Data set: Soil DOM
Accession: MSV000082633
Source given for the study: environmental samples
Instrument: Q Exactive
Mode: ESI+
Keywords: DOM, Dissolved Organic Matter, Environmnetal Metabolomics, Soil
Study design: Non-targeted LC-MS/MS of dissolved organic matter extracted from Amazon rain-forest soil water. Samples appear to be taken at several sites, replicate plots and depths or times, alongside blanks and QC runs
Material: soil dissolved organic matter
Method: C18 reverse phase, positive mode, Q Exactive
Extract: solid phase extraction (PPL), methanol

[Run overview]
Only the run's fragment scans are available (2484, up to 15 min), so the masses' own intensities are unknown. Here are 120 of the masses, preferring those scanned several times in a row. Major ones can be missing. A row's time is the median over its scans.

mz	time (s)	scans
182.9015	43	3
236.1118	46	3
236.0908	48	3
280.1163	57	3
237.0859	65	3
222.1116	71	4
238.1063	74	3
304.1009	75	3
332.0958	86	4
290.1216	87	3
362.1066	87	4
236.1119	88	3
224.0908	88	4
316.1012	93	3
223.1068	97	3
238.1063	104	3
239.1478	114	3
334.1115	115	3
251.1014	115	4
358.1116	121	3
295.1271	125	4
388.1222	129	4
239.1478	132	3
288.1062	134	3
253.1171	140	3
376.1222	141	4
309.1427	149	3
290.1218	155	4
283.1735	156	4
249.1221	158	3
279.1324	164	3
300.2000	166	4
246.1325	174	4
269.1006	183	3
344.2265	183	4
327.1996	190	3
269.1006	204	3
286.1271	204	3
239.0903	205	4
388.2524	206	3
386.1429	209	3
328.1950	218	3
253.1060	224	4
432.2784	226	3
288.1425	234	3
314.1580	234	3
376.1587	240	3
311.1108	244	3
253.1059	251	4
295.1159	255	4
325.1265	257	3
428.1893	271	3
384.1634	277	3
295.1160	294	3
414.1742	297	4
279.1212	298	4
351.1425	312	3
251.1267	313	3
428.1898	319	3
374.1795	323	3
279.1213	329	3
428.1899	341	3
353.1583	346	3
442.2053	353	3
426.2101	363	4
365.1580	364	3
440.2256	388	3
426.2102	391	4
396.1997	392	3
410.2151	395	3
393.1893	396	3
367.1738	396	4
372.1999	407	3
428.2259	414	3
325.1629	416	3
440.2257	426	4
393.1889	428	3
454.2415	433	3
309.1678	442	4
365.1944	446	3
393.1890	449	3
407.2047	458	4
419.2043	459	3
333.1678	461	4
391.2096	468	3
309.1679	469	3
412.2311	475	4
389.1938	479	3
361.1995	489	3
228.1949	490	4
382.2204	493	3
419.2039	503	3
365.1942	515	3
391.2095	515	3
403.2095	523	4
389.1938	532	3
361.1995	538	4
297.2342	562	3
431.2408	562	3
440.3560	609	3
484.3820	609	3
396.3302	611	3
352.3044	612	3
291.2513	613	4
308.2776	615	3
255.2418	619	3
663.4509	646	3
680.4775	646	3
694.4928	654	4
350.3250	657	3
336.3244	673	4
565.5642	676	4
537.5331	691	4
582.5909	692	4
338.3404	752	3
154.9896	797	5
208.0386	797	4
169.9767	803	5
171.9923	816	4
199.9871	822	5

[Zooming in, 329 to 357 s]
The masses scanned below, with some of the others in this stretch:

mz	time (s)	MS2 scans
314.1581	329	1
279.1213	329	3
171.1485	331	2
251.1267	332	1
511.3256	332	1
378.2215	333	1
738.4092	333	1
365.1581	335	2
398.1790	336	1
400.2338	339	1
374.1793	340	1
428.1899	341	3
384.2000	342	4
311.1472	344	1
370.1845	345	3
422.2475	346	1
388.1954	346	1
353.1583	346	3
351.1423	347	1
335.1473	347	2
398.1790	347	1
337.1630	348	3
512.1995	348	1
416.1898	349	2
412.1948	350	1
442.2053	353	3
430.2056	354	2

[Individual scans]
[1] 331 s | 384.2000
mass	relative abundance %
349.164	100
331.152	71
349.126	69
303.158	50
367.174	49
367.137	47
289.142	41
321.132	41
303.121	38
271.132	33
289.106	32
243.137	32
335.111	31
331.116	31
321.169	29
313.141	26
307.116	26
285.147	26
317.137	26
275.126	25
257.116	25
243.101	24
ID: Ion C19H30NO7+, likely [M+NH4]+ of C19H26O7; structure open.
Fragment ions:
- 243.137 C16H19O2+
- 257.116 C16H17O3+
- 271.132 C17H19O3+
- 275.126 C16H19O4+
- 285.147 C18H21O3+
- 289.106 C16H17O5+
- 289.142 C17H21O4+
- 303.121 C17H19O5+
- 303.158 C18H23O4+
- 307.116 C16H19O6+
- 313.141 C19H21O4+
- 317.137 C18H21O5+
- 321.132 C17H21O6+
- 321.169 C18H25O5+ loss of CH5NO2
- 331.152 C19H23O5+ loss of 2 H2O + NH3
- 349.164 C19H25O6+ loss of H2O + NH3
- 367.174 C19H27O7+ loss of NH3

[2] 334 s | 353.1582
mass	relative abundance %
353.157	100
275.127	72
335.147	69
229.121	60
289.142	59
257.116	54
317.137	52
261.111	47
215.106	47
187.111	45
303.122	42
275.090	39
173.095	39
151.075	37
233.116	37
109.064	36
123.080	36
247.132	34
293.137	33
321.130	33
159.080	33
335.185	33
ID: Ion formula C18H25O7+; adduct and structure open.
Fragment ions:
- 109.064 C7H9O+
- 123.080 C8H11O+
- 151.075 C9H11O2+
- 159.080 C11H11O+
- 173.095 C12H13O+
- 187.111 C13H15O+
- 215.106 C14H15O2+
- 229.121 C15H17O2+
- 233.116 C14H17O3+
- 247.132 C15H19O3+
- 257.116 C16H17O3+
- 261.111 C15H17O4+ loss of C3H8O3
- 275.090 C15H15O5+
- 275.127 C16H19O4+ loss of C2H6O3
- 289.142 C17H21O4+ loss of CH2O2 + H2O
- 293.137 C16H21O5+ loss of C2H4O2
- 303.122 C17H19O5+
- 317.137 C18H21O5+ loss of 2 H2O
- 335.147 C18H23O6+ loss of H2O
- 353.157 precursor

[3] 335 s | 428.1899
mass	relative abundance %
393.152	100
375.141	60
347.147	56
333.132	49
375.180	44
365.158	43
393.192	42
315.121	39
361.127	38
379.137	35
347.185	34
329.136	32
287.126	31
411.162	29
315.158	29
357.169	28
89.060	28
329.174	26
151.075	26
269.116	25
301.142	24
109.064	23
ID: Ion C20H30NO9+, likely [M+NH4]+ of C20H26O9; structure open.
Fragment ions:
- 89.060 C4H9O2+
- 109.064 C7H9O+
- 151.075 C9H11O2+
- 269.116 C17H17O3+
- 287.126 C17H19O4+
- 301.142 C18H21O4+
- 315.121 C18H19O5+
- 315.158 C19H23O4+
- 329.136 C19H21O5+
- 333.132 C18H21O6+
- 347.147 C19H23O6+
- 361.127 C19H21O7+
- 365.158 C19H25O7+ loss of CH5NO2
- 375.141 C20H23O7+ loss of 2 H2O + NH3
- 379.137 C19H23O8+
- 393.152 C20H25O8+ loss of H2O + NH3
- 411.162 C20H27O9+ loss of NH3

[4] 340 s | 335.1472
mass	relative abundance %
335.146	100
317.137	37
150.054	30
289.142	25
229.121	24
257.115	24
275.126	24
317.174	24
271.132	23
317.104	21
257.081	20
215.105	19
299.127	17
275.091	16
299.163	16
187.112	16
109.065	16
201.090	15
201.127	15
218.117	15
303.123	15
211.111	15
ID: Ion formula C18H23O6+; adduct and structure open.
Fragment ions:
- 109.065 C7H9O+
- 187.112 C13H15O+
- 201.090 C13H13O2+
- 201.127 C14H17O+
- 211.111 C15H15O+
- 215.105 C14H15O2+
- 229.121 C15H17O2+
- 257.081 C15H13O4+
- 257.115 C16H17O3+ loss of C2H6O3
- 271.132 C17H19O3+ loss of CH2O2 + H2O
- 275.091 C15H15O5+ loss of C3H8O
- 275.126 C16H19O4+ loss of C2H4O2
- 289.142 C17H21O4+ loss of CH2O2
- 299.127 C18H19O4+ loss of 2 H2O
- 317.137 C18H21O5+ loss of H2O
- 335.146 precursor

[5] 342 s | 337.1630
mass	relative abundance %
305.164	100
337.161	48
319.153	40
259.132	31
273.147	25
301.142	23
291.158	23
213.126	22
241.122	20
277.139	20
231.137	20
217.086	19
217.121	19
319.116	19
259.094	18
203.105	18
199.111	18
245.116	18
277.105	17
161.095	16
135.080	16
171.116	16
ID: Ion C18H25O6+, likely [M+H]+ of C18H24O6; structure open.
Fragment ions:
- 135.080 C9H11O+
- 161.095 C11H13O+
- 171.116 C13H15+
- 199.111 C14H15O+
- 203.105 C13H15O2+
- 213.126 C15H17O+
- 217.086 C13H13O3+
- 217.121 C14H17O2+
- 231.137 C15H19O2+
- 241.122 C16H17O2+
- 245.116 C15H17O3+ loss of C3H8O3
- 259.132 C16H19O3+ loss of C2H6O3
- 273.147 C17H21O3+ loss of CH2O2 + H2O
- 277.105 C15H17O5+ loss of C3H8O
- 291.158 C17H23O4+ loss of CH2O2
- 301.142 C18H21O4+ loss of 2 H2O
- 319.153 C18H23O5+ loss of H2O
- 337.161 precursor

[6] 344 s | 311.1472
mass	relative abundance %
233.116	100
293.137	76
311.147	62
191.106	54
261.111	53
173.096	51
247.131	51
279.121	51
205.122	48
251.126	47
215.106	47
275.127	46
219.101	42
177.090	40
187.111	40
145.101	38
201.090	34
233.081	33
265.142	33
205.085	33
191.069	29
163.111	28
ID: Ion formula C16H23O6+; adduct and structure open.
Fragment ions:
- 145.101 C11H13+
- 163.111 C11H15O+
- 173.096 C12H13O+
- 177.090 C11H13O2+
- 187.111 C13H15O+
- 191.069 C11H11O3+
- 191.106 C12H15O2+
- 201.090 C13H13O2+
- 205.085 C12H13O3+
- 205.122 C13H17O2+
- 215.106 C14H15O2+
- 219.101 C13H15O3+ loss of C3H8O3
- 233.081 C13H13O4+
- 233.116 C14H17O3+ loss of C2H6O3
- 247.131 C15H19O3+ loss of CH2O2 + H2O
- 251.126 C14H19O4+ loss of C2H4O2
- 261.111 C15H17O4+
- 265.142 C15H21O4+ loss of CH2O2
- 275.127 C16H19O4+ loss of 2 H2O
- 279.121 C15H19O5+ loss of CH4O
- 293.137 C16H21O5+ loss of H2O
- 311.147 precursor

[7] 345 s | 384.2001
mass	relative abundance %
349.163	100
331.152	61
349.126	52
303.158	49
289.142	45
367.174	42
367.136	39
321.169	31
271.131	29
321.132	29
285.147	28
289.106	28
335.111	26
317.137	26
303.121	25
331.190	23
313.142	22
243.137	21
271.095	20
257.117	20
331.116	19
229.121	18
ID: Ion C19H30NO7+, likely [M+NH4]+ of C19H26O7; structure open.
Fragment ions:
- 243.137 C16H19O2+
- 257.117 C16H17O3+
- 271.095 C16H15O4+
- 271.131 C17H19O3+
- 285.147 C18H21O3+
- 289.106 C16H17O5+
- 289.142 C17H21O4+
- 303.121 C17H19O5+
- 303.158 C18H23O4+
- 313.142 C19H21O4+
- 317.137 C18H21O5+
- 321.132 C17H21O6+
- 321.169 C18H25O5+ loss of CH5NO2
- 331.152 C19H23O5+ loss of 2 H2O + NH3
- 349.163 C19H25O6+ loss of H2O + NH3
- 367.174 C19H27O7+ loss of NH3

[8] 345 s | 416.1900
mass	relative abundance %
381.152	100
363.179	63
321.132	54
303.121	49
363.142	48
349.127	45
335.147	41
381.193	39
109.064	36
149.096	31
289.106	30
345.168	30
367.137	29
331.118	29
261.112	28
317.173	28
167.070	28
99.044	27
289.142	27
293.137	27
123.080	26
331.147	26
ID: Ion C19H30NO9+, likely [M+NH4]+ of C19H26O9; structure open.
Fragment ions:
- 99.044 C5H7O2+
- 109.064 C7H9O+
- 123.080 C8H11O+
- 149.096 C10H13O+
- 167.070 C9H11O3+
- 289.106 C16H17O5+
- 289.142 C17H21O4+
- 293.137 C16H21O5+
- 303.121 C17H19O5+
- 321.132 C17H21O6+
- 335.147 C18H23O6+
- 349.127 C18H21O7+
- 363.142 C19H23O7+ loss of 2 H2O + NH3
- 367.137 C18H23O8+
- 381.152 C19H25O8+ loss of H2O + NH3

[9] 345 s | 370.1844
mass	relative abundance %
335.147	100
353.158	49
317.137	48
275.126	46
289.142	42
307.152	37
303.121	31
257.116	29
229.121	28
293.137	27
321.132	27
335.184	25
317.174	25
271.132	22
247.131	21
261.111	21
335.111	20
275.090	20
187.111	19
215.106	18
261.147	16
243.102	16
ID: Ion C18H28NO7+, likely [M+NH4]+ of C18H24O7; structure open.
Fragment ions:
- 187.111 C13H15O+
- 229.121 C15H17O2+
- 243.102 C15H15O3+
- 247.131 C15H19O3+
- 257.116 C16H17O3+
- 261.111 C15H17O4+
- 261.147 C16H21O3+
- 271.132 C17H19O3+
- 275.090 C15H15O5+
- 275.126 C16H19O4+
- 289.142 C17H21O4+
- 293.137 C16H21O5+ loss of C2H7NO2
- 303.121 C17H19O5+
- 307.152 C17H23O5+ loss of CH5NO2
- 317.137 C18H21O5+ loss of 2 H2O + NH3
- 321.132 C17H21O6+
- 335.147 C18H23O6+ loss of H2O + NH3
- 353.158 C18H25O7+ loss of NH3

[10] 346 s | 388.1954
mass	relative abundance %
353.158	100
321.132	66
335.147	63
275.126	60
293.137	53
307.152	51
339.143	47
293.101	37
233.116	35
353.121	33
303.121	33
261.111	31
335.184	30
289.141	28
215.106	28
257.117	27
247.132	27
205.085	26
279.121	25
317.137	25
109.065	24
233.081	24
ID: Ion C18H30NO8+, likely [M+NH4]+ of C18H26O8; structure open.
Fragment ions:
- 109.065 C7H9O+
- 205.085 C12H13O3+
- 247.132 C15H19O3+
- 257.117 C16H17O3+
- 261.111 C15H17O4+
- 275.126 C16H19O4+
- 279.121 C15H19O5+
- 289.141 C17H21O4+
- 293.101 C15H17O6+
- 293.137 C16H21O5+
- 303.121 C17H19O5+
- 307.152 C17H23O5+
- 317.137 C18H21O5+
- 321.132 C17H21O6+
- 335.147 C18H23O6+ loss of 2 H2O + NH3
- 339.143 C17H23O7+
- 353.158 C18H25O7+ loss of H2O + NH3

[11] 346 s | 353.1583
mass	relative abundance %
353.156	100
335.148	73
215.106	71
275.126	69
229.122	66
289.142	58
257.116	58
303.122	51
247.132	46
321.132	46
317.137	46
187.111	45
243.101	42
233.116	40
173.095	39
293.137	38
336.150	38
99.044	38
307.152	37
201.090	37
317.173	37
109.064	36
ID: Elutes with scan 10, and the two masses fit one molecule, C18H26O8, as [M+NH4]+ there and [M+H-H2O]+ here. That would make the ion C18H25O7+.
Fragment ions:
- 99.044 C5H7O2+
- 109.064 C7H9O+
- 173.095 C12H13O+
- 187.111 C13H15O+
- 201.090 C13H13O2+
- 215.106 C14H15O2+
- 229.122 C15H17O2+
- 233.116 C14H17O3+
- 243.101 C15H15O3+
- 247.132 C15H19O3+
- 257.116 C16H17O3+
- 275.126 C16H19O4+ loss of C2H6O3
- 289.142 C17H21O4+ loss of CH2O2 + H2O
- 293.137 C16H21O5+ loss of C2H4O2
- 303.122 C17H19O5+
- 307.152 C17H23O5+ loss of CH2O2
- 317.137 C18H21O5+ loss of 2 H2O
- 321.132 C17H21O6+ loss of CH4O
- 335.148 C18H23O6+ loss of H2O
- 353.156 precursor

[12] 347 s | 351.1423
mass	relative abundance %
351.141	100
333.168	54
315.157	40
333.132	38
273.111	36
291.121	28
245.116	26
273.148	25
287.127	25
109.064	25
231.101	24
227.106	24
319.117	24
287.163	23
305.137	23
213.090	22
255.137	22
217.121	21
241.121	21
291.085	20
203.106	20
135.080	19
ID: Ion C18H23O7+, likely [M+H]+ of C18H22O7; structure open.
Fragment ions:
- 109.064 C7H9O+
- 135.080 C9H11O+
- 203.106 C13H15O2+
- 213.090 C14H13O2+
- 217.121 C14H17O2+
- 227.106 C15H15O2+
- 231.101 C14H15O3+
- 241.121 C16H17O2+
- 245.116 C15H17O3+
- 255.137 C17H19O2+ loss of CH4O5
- 273.111 C16H17O4+ loss of C2H6O3
- 273.148 C17H21O3+ loss of CH2O4
- 287.127 C17H19O4+ loss of CH2O2 + H2O
- 291.085 C15H15O6+ loss of C3H8O
- 291.121 C16H19O5+ loss of C2H4O2
- 305.137 C17H21O5+ loss of CH2O2
- 319.117 C17H19O6+ loss of CH4O
- 333.132 C18H21O6+ loss of H2O
- 351.141 precursor

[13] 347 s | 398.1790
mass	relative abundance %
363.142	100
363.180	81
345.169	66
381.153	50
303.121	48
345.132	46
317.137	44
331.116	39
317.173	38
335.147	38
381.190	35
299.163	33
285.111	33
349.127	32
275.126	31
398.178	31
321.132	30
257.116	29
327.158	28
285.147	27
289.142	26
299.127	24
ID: Ion C19H28NO8+, likely [M+NH4]+ of C19H24O8; structure open.
Fragment ions:
- 257.116 C16H17O3+
- 275.126 C16H19O4+
- 285.111 C17H17O4+
- 285.147 C18H21O3+
- 289.142 C17H21O4+
- 299.127 C18H19O4+
- 303.121 C17H19O5+
- 317.137 C18H21O5+
- 321.132 C17H21O6+ loss of C2H7NO2
- 331.116 C18H19O6+
- 335.147 C18H23O6+ loss of CH5NO2
- 345.132 C19H21O6+ loss of 2 H2O + NH3
- 349.127 C18H21O7+
- 363.142 C19H23O7+ loss of H2O + NH3
- 381.153 C19H25O8+ loss of NH3
- 398.178 precursor

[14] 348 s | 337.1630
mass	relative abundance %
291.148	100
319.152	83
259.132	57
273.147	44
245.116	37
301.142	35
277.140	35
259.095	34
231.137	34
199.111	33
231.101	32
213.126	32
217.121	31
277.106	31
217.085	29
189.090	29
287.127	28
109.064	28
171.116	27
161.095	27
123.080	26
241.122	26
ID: Mass differences fit H2O to 319.152, 2 H2O to 301.142, CH2O2 + H2O to 273.147. Fragments with one fitting formula: 171.116 C13H15+, 123.080 C8H11O+, 109.064 C7H9O+.

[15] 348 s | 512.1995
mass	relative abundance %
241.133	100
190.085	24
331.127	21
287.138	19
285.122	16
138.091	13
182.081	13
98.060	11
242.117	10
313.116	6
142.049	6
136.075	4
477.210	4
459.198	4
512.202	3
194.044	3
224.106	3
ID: Fragments with one fitting formula: 142.049 C6H8NO3+, 138.091 C8H12NO+, 98.060 C5H8NO+.

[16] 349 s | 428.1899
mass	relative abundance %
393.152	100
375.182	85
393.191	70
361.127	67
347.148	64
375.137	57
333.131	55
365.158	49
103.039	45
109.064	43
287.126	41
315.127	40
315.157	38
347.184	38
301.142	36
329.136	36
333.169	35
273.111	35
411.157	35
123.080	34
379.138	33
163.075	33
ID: Ion C20H30NO9+, likely [M+NH4]+ of C20H26O9; structure open.
Fragment ions:
- 103.039 C4H7O3+
- 109.064 C7H9O+
- 123.080 C8H11O+
- 163.075 C10H11O2+
- 287.126 C17H19O4+
- 301.142 C18H21O4+
- 315.157 C19H23O4+
- 329.136 C19H21O5+
- 333.131 C18H21O6+
- 333.169 C19H25O5+ loss of CH5NO4
- 347.148 C19H23O6+
- 361.127 C19H21O7+
- 365.158 C19H25O7+ loss of CH5NO2
- 379.138 C19H23O8+
- 393.152 C20H25O8+ loss of H2O + NH3

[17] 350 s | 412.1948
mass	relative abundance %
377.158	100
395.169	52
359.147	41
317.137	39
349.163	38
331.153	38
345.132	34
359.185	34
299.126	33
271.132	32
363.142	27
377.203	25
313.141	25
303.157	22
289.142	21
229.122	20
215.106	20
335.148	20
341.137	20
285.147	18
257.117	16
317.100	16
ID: Ion C20H30NO8+, likely [M+NH4]+ of C20H26O8; structure open.
Fragment ions:
- 215.106 C14H15O2+
- 229.122 C15H17O2+
- 271.132 C17H19O3+
- 285.147 C18H21O3+
- 289.142 C17H21O4+
- 299.126 C18H19O4+
- 303.157 C18H23O4+
- 313.141 C19H21O4+
- 317.100 C17H17O6+
- 317.137 C18H21O5+
- 331.153 C19H23O5+
- 335.148 C18H23O6+ loss of C2H7NO2
- 341.137 C20H21O5+
- 345.132 C19H21O6+
- 349.163 C19H25O6+ loss of CH5NO2
- 359.147 C20H23O6+ loss of 2 H2O + NH3
- 363.142 C19H23O7+
- 377.158 C20H25O7+ loss of H2O + NH3
- 395.169 C20H27O8+ loss of NH3

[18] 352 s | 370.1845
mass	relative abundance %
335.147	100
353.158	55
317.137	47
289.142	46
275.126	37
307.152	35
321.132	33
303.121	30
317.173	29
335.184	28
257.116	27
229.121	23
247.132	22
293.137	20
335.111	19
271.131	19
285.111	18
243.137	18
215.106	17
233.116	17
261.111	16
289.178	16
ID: Ion C18H28NO7+, likely [M+NH4]+ of C18H24O7; structure open.
Fragment ions:
- 229.121 C15H17O2+
- 233.116 C14H17O3+
- 243.137 C16H19O2+
- 247.132 C15H19O3+
- 257.116 C16H17O3+
- 261.111 C15H17O4+
- 271.131 C17H19O3+
- 275.126 C16H19O4+
- 285.111 C17H17O4+
- 289.142 C17H21O4+
- 293.137 C16H21O5+ loss of C2H7NO2
- 303.121 C17H19O5+
- 307.152 C17H23O5+ loss of CH5NO2
- 317.137 C18H21O5+ loss of 2 H2O + NH3
- 321.132 C17H21O6+
- 335.147 C18H23O6+ loss of H2O + NH3
- 353.158 C18H25O7+ loss of NH3

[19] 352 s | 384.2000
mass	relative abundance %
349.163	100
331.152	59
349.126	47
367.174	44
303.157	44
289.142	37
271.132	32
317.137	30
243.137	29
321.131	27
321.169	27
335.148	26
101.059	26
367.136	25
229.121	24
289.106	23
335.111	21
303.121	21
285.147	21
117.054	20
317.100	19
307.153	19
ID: Ion C19H30NO7+, likely [M+NH4]+ of C19H26O7; structure open.
Fragment ions:
- 101.059 C5H9O2+
- 117.054 C5H9O3+
- 243.137 C16H19O2+
- 271.132 C17H19O3+
- 285.147 C18H21O3+
- 289.106 C16H17O5+
- 289.142 C17H21O4+
- 303.121 C17H19O5+
- 303.157 C18H23O4+
- 307.153 C17H23O5+ loss of C2H7NO2
- 317.137 C18H21O5+
- 321.131 C17H21O6+
- 321.169 C18H25O5+ loss of CH5NO2
- 331.152 C19H23O5+ loss of 2 H2O + NH3
- 335.148 C18H23O6+
- 349.163 C19H25O6+ loss of H2O + NH3
- 367.174 C19H27O7+ loss of NH3

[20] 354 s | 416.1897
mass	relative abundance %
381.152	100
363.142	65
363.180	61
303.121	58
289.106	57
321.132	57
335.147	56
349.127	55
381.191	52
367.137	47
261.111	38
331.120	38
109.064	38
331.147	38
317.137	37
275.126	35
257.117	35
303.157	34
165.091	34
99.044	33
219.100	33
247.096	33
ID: Ion C19H30NO9+, likely [M+NH4]+ of C19H26O9; structure open.
Fragment ions:
- 99.044 C5H7O2+
- 109.064 C7H9O+
- 165.091 C10H13O2+
- 219.100 C13H15O3+
- 275.126 C16H19O4+
- 289.106 C16H17O5+
- 303.121 C17H19O5+
- 317.137 C18H21O5+
- 321.132 C17H21O6+
- 335.147 C18H23O6+
- 349.127 C18H21O7+
- 363.142 C19H23O7+ loss of 2 H2O + NH3
- 367.137 C18H23O8+
- 381.152 C19H25O8+ loss of H2O + NH3

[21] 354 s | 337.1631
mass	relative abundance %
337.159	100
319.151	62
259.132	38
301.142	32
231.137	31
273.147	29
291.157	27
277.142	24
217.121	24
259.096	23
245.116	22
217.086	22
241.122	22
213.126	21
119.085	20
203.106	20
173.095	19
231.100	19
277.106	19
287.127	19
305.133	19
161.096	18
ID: Mass differences fit 2 H2O to 301.142, CH2O2 to 291.157, C2H4O2 to 277.142, CH2O2 + H2O to 273.147. Fragments with one fitting formula: 119.085 C9H11+.

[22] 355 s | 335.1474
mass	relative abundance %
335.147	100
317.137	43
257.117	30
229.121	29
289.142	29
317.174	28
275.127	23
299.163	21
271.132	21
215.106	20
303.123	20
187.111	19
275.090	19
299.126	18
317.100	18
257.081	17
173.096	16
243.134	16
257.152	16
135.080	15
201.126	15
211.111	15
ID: Ion formula C18H23O6+; adduct and structure open.
Fragment ions:
- 135.080 C9H11O+
- 173.096 C12H13O+
- 187.111 C13H15O+
- 201.126 C14H17O+
- 211.111 C15H15O+
- 215.106 C14H15O2+
- 229.121 C15H17O2+
- 257.117 C16H17O3+ loss of C2H6O3
- 257.152 C17H21O2+ loss of CH2O4
- 271.132 C17H19O3+ loss of CH2O2 + H2O
- 275.090 C15H15O5+ loss of C3H8O
- 275.127 C16H19O4+ loss of C2H4O2
- 289.142 C17H21O4+ loss of CH2O2
- 299.126 C18H19O4+ loss of 2 H2O
- 317.137 C18H21O5+ loss of H2O
- 335.147 precursor

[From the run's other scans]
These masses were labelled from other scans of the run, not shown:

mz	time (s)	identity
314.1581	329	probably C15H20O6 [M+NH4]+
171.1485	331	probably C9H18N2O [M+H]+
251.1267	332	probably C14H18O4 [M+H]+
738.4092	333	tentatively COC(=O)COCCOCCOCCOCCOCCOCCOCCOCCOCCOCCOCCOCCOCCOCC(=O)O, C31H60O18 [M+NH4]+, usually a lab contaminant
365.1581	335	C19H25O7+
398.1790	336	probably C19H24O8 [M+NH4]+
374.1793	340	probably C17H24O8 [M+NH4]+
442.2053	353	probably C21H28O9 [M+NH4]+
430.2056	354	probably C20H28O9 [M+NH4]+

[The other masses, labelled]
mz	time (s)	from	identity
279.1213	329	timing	probably [M+H-H2O]+ of the molecule that gives 314.1581 (C15H20O6)
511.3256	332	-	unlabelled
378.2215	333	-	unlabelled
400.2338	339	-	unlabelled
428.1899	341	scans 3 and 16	probably C20H26O9 [M+NH4]+
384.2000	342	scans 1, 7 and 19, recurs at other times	probably C19H26O7 [M+NH4]+ (perhaps background, or a peak's tail)
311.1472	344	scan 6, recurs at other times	C16H23O6+ (perhaps background, or a peak's tail)
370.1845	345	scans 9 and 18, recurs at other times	probably C18H24O7 [M+NH4]+ (perhaps background, or a peak's tail)
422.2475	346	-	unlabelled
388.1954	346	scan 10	probably C18H26O8 [M+NH4]+
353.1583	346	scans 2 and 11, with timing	probably [M+H-H2O]+ of the molecule that gives 388.1954 (C18H26O8)
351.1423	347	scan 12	probably C18H22O7 [M+H]+
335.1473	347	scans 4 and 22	C18H23O6+
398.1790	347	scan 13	probably C19H24O8 [M+NH4]+
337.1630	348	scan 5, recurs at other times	probably C18H24O6 [M+H]+ (perhaps background, or a peak's tail)
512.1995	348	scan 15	unlabelled
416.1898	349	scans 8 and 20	probably C19H26O9 [M+NH4]+
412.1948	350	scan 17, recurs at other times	probably C20H26O8 [M+NH4]+ (perhaps background, or a peak's tail)

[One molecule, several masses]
- At 329 s, 2 masses probably come from one molecule, C15H20O6: 314.1581 [M+NH4]+ and 279.1213 [M+H-H2O]+.
- At 346 s, 2 masses probably come from one molecule, C18H26O8: 388.1954 [M+NH4]+ and 353.1583 [M+H-H2O]+.